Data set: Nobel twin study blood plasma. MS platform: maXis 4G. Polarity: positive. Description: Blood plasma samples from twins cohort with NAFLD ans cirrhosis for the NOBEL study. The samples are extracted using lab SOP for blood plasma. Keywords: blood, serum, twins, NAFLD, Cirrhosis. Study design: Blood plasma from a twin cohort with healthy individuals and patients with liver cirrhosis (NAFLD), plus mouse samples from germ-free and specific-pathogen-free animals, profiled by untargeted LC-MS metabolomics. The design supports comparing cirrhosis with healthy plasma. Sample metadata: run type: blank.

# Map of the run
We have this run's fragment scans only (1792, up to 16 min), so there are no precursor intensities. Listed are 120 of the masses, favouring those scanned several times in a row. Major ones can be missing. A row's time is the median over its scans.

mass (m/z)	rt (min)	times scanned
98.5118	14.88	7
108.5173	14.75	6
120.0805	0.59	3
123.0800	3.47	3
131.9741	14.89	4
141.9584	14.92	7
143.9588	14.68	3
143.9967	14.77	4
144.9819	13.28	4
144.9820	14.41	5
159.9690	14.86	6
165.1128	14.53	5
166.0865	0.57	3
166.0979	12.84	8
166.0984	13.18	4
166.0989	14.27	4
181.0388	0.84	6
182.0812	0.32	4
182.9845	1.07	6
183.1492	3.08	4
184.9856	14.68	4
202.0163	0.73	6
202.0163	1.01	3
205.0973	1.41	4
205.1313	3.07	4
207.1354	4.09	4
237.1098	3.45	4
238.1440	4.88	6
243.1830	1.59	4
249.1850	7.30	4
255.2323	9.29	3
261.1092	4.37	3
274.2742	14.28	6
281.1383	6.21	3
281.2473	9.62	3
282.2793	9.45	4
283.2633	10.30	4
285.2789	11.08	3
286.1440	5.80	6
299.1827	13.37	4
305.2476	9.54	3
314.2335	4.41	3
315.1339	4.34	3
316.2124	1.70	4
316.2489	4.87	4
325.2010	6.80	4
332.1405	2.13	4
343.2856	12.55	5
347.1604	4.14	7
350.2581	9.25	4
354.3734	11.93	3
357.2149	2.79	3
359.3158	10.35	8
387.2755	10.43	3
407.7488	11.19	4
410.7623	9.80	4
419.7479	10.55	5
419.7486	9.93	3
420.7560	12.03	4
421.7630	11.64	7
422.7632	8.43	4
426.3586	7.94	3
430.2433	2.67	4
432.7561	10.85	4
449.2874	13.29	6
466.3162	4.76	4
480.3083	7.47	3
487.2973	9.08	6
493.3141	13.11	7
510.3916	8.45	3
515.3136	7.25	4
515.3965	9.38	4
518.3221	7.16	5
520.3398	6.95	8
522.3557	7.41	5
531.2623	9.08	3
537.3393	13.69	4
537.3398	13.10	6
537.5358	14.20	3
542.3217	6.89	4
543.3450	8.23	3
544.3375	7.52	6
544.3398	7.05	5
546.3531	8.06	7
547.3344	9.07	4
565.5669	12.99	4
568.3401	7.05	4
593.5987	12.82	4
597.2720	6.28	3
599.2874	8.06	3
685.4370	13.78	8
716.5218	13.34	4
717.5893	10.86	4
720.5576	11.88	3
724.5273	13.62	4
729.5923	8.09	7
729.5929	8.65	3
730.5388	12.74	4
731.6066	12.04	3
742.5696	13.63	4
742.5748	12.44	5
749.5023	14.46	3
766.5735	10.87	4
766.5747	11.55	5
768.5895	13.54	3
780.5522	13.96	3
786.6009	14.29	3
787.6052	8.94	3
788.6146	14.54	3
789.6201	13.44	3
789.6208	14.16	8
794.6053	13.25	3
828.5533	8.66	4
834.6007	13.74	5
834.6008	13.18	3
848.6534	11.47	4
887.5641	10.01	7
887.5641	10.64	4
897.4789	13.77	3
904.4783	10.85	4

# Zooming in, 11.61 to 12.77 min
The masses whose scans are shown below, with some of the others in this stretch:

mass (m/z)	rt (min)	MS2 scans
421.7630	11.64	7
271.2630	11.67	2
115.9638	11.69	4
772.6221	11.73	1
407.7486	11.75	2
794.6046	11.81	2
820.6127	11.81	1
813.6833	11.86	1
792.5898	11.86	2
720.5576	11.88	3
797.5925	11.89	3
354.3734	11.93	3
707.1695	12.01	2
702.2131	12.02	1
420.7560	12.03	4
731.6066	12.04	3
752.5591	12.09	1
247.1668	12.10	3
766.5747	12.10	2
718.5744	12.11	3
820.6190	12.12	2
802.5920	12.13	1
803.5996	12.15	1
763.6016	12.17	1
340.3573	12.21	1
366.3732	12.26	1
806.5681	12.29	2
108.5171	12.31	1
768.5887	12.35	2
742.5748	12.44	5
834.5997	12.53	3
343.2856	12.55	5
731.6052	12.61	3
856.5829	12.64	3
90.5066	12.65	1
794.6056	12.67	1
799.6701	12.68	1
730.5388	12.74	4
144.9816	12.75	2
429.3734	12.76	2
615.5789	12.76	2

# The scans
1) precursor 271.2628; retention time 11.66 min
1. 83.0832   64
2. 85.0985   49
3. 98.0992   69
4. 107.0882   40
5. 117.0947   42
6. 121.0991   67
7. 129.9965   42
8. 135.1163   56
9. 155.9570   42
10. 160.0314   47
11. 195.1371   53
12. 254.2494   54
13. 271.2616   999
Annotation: Ion formula C17H35O2+; adduct and structure open. This scan alone may not settle the call.

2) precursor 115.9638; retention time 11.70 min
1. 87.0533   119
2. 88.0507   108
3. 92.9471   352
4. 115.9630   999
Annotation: Reads as inorganic or metal-containing ion. This scan alone may not settle the call. Confidence 0.78.

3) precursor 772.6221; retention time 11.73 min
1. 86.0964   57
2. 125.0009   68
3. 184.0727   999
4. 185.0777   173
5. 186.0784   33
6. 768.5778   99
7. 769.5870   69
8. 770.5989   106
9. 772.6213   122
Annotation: Level 3: PC O-36:2 | C44H86NO7P | [M+H]+.
Annotated peaks: 772.6213 C44H87NO7P+ precursor; 184.0727 C5H15NO4P+; 86.0964 C5H12N+

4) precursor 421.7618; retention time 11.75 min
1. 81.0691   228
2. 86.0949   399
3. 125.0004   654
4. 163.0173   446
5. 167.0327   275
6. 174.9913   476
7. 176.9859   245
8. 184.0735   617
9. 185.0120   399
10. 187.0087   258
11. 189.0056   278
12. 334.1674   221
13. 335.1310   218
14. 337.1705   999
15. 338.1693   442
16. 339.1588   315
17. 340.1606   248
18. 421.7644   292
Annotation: Low-mass fragments fit 81.0691 C6H9+.

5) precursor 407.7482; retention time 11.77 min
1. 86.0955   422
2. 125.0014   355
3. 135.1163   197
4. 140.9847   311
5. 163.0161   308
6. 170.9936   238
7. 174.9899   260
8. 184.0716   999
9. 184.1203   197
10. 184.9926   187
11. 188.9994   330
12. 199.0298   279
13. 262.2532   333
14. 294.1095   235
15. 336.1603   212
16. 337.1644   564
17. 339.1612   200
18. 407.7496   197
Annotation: Low-mass fragments fit 135.1163 C10H15+, 86.0955 C5H12N+.

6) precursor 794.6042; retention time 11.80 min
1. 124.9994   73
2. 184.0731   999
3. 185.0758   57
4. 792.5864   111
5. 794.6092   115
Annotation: Comes out with scan 3, and the two masses fit one molecule, C44H86NO7P, as [M+H]+ there and [M+Na]+ here. From this scan alone: [M+H]+ of PC O-38:5, C46H84NO7P (rule-based lipid annotation).
Annotated peaks: 794.6092 C46H85NO7P+ precursor; 184.0731 C5H15NO4P+; 124.9994 C2H6O4P+

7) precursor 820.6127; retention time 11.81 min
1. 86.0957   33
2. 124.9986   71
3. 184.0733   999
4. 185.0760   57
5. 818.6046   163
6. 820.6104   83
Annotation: Likely the lipid PC O-40:7 (C48H84NO7P, [M+H]+). What was isolated is the M+2 isotope of that ion. Confidence 0.74.

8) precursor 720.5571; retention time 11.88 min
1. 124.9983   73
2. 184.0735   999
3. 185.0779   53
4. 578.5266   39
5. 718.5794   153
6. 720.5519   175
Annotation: Fragments are those of a phosphatidylcholine. Mass fits PC 31:0, C39H78NO8P, as [M+H]+.
Annotated peaks: 720.5519 C39H79NO8P+ precursor; 184.0735 C5H15NO4P+

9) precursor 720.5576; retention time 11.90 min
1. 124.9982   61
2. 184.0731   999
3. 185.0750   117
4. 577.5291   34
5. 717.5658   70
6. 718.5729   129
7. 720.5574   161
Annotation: Level 3: PC 31:0 | C39H78NO8P | [M+H]+.
Annotated peaks: 720.5574 C39H79NO8P+ precursor; 184.0731 C5H15NO4P+

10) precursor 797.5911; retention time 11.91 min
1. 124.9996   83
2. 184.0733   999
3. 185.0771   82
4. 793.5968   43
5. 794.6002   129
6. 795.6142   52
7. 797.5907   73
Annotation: Best ion formula, uncertain: C45H83NO8P+.

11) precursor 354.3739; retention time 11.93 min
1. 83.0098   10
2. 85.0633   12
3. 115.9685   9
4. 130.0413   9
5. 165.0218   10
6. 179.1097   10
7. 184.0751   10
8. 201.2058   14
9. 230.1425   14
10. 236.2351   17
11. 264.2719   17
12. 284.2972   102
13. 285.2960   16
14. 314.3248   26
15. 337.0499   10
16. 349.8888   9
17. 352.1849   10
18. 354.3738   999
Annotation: Ion formula C23H48NO+; adduct and structure open. This scan alone may not settle the call.

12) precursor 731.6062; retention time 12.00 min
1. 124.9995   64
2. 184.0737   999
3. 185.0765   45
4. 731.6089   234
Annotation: Fragments are those of a sphingomyelin. Mass fits SM 36:1;O2, C41H83N2O6P, as [M+H]+.
Annotated peaks: 731.6089 C41H84N2O6P+ precursor; 184.0737 C5H15NO4P+; 124.9995 C2H6O4P+

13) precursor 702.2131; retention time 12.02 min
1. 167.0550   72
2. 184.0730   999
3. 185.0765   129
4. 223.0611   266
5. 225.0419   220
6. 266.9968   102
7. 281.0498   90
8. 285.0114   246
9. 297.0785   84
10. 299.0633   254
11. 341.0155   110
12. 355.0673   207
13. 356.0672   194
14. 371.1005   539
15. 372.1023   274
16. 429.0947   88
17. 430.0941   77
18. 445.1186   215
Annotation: Reads as siloxane background ion. This scan alone may not settle the call. Confidence 0.93.

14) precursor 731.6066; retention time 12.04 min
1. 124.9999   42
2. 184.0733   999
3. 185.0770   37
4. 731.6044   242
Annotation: Ion formula C41H84N2O6P+; adduct and structure open. Confidence 1.00.
Annotated peaks: 731.6044 C41H84N2O6P+ precursor; 184.0733 C5H15NO4P+; 124.9999 C2H6O4P+

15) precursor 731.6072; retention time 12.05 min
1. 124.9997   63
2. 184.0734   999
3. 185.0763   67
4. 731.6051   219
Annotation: sphingomyelin; SM 36:1;O2; C41H83N2O6P; [M+H]+.
Annotated peaks: 731.6051 C41H84N2O6P+ precursor; 184.0734 C5H15NO4P+; 124.9997 C2H6O4P+

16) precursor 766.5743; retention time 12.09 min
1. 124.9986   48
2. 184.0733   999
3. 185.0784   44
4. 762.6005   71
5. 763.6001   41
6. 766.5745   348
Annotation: [M+H]+ of PC O-36:5, C44H80NO7P (rule-based lipid annotation).
Annotated peaks: 766.5745 C44H81NO7P+ precursor; 184.0733 C5H15NO4P+; 124.9986 C2H6O4P+

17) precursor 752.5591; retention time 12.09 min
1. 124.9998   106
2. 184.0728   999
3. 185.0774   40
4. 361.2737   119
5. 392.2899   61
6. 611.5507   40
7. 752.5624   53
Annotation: Ion formula C43H79NO7P+; adduct and structure open. Confidence 0.95. Likely class: Glycerophospholipids.
Annotated peaks: 392.2899 C20H43NO4P+; 361.2737 C23H37O3+; 184.0728 C5H15NO4P+; 124.9998 C2H6O4P+

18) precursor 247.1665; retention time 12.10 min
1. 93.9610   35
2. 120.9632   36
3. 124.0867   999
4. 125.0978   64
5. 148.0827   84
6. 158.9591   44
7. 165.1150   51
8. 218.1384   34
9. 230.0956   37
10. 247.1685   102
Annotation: Ion formula C12H19N6+; adduct and structure open. This scan alone may not settle the call. Confidence 0.97.
Annotated peaks: 247.1685 C12H19N6+ precursor; 124.0867 C6H10N3+

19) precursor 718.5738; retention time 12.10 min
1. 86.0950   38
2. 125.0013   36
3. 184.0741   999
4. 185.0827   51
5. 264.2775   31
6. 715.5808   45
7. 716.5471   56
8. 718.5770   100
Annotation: Level 3: PC O-32:1 | C40H80NO7P | [M+H]+.

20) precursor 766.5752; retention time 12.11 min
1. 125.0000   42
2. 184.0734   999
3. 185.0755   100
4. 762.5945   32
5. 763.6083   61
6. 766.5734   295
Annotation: ether phosphatidylcholine; PC O-36:5; C44H80NO7P; [M+H]+.
Annotated peaks: 766.5734 C44H81NO7P+ precursor; 184.0734 C5H15NO4P+; 125.0000 C2H6O4P+

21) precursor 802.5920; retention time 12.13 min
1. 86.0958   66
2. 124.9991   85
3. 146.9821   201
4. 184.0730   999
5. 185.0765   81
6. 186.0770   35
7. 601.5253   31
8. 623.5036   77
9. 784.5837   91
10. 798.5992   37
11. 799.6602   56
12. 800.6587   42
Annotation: Likely the lipid PC 36:2;O (C44H84NO9P, [M+H]+). This scan alone may not settle the call. Confidence 0.73.
Annotated peaks: 784.5837 C44H83NO8P+; 623.5036 C41H67O4+; 184.0730 C5H15NO4P+; 124.9991 C2H6O4P+; 86.0958 C5H12N+

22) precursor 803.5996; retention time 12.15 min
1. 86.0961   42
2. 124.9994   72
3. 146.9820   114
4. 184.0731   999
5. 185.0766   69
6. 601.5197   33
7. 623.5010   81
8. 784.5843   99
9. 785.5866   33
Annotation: Likely the lipid PC 36:2;O (C44H84NO9P, [M+H]+). What was isolated is the M+1 isotope of that ion. Confidence 0.83.

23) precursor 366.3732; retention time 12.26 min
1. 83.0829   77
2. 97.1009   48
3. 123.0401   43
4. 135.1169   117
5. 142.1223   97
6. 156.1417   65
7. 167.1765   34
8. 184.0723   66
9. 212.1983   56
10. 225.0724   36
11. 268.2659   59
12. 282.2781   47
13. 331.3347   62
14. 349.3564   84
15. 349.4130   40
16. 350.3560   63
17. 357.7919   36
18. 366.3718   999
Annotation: Mass differences fit H2O + NH3 to 331.3347. Low-mass fragments fit 142.1223 C8H16NO+, 135.1169 C10H15+, 97.1009 C7H13+.

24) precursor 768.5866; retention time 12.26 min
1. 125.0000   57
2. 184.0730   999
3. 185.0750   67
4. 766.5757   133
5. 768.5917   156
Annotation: Lipid: PC O-36:4 (C44H82NO7P, [M+H]+). Only the total of carbons and double bonds is known.
Annotated peaks: 768.5917 C44H83NO7P+ precursor; 184.0730 C5H15NO4P+; 125.0000 C2H6O4P+

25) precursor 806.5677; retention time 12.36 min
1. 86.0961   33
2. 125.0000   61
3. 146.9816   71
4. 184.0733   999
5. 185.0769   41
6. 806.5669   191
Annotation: Likely formula C46H80NO8P ([M+H]+, ion C46H81NO8P+). Confidence 0.92. Likely class: Glycerophospholipids.
Annotated peaks: 806.5669 C46H81NO8P+ precursor; 184.0733 C5H15NO4P+; 125.0000 C2H6O4P+

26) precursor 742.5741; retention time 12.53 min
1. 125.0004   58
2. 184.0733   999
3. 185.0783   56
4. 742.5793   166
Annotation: Level 3: PC O-34:3 | C42H80NO7P | [M+H]+.
Annotated peaks: 742.5793 C42H81NO7P+ precursor; 184.0733 C5H15NO4P+; 125.0004 C2H6O4P+

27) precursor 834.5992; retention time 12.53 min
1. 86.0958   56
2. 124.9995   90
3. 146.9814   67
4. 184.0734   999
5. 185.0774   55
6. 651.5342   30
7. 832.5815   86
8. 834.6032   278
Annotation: Lipid PC 40:6 (C48H84NO8P, [M+H]+); chains and positions are not fixed. Confidence 0.97.
Annotated peaks: 834.6032 C48H85NO8P+ precursor; 184.0734 C5H15NO4P+; 124.9995 C2H6O4P+; 86.0958 C5H12N+

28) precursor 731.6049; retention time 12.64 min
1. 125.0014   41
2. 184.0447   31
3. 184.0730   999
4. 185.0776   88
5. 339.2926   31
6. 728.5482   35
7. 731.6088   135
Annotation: sphingomyelin; SM 36:1;O2; C41H83N2O6P; [M+H]+.
Annotated peaks: 731.6088 C41H84N2O6P+ precursor; 184.0730 C5H15NO4P+

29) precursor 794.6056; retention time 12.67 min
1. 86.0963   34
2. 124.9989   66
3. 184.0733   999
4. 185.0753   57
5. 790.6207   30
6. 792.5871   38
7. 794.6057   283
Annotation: Level 3: PC O-38:5 | C46H84NO7P | [M+H]+.
Annotated peaks: 794.6057 C46H85NO7P+ precursor; 184.0733 C5H15NO4P+; 124.9989 C2H6O4P+

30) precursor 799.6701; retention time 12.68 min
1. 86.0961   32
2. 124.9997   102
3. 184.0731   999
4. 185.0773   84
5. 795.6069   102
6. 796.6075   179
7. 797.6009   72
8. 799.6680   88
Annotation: SM 41:2;O2, C46H91N2O6P, [M+H]+; sphingomyelin by its class-specific fragments.
Annotated peaks: 799.6680 C46H92N2O6P+ precursor; 184.0731 C5H15NO4P+; 124.9997 C2H6O4P+

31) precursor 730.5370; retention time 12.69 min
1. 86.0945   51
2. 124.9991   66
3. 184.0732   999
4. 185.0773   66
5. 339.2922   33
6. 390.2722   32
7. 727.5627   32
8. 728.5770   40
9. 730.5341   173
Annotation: Fragments are those of a phosphatidylcholine. Mass fits PC 32:2, C40H76NO8P, as [M+H]+.
Annotated peaks: 730.5341 C40H77NO8P+ precursor; 184.0732 C5H15NO4P+; 124.9991 C2H6O4P+

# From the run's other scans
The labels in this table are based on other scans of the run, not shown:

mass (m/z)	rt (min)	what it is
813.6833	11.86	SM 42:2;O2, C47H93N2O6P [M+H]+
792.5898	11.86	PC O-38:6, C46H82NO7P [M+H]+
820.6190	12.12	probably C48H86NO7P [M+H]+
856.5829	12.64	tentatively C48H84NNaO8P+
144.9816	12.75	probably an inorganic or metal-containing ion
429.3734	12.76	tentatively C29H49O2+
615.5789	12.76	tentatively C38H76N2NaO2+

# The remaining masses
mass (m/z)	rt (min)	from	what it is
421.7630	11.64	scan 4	unknown
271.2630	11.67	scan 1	probably C17H35O2+
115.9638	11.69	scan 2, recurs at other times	probably an inorganic or metal-containing ion (perhaps background, or a peak's tail)
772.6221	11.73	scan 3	PC O-36:2, C44H86NO7P [M+H]+
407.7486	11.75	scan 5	unknown
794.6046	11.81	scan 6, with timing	PC O-38:5, C46H84NO7P [M+H]+, though it may just be [M+Na]+ of the molecule that gives 772.6221 (PC O-36:2)
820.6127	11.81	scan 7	perhaps an isotope peak of C48H85NO7P+
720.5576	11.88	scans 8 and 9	PC 31:0, C39H78NO8P [M+H]+
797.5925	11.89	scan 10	perhaps an isotope peak of C45H83NO8P+
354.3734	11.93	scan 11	probably C23H48NO+
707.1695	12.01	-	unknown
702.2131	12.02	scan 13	probably a siloxane background ion
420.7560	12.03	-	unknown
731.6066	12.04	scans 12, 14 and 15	SM 36:1;O2, C41H83N2O6P [M+H]+
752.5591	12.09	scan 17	C43H79NO7P+
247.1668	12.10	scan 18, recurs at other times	probably C12H19N6+ (perhaps background, or a peak's tail)
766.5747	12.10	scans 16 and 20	PC O-36:5, C44H80NO7P [M+H]+
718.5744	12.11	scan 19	PC O-32:1, C40H80NO7P [M+H]+
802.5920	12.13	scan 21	likely PC 36:2;O, C44H84NO9P [M+H]+
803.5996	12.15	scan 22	perhaps an isotope peak of C44H85NO9P+
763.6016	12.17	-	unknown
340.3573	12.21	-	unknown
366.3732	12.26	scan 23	unknown
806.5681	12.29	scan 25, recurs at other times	probably C46H80NO8P [M+H]+ (perhaps background, or a peak's tail)
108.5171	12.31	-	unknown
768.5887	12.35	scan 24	PC O-36:4, C44H82NO7P [M+H]+
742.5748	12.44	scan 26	PC O-34:3, C42H80NO7P [M+H]+
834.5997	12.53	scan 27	PC 40:6, C48H84NO8P [M+H]+
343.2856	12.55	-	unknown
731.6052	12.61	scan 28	SM 36:1;O2, C41H83N2O6P [M+H]+
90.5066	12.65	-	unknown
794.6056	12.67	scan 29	PC O-38:5, C46H84NO7P [M+H]+
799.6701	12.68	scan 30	SM 41:2;O2, C46H91N2O6P [M+H]+
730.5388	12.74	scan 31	PC 32:2, C40H76NO8P [M+H]+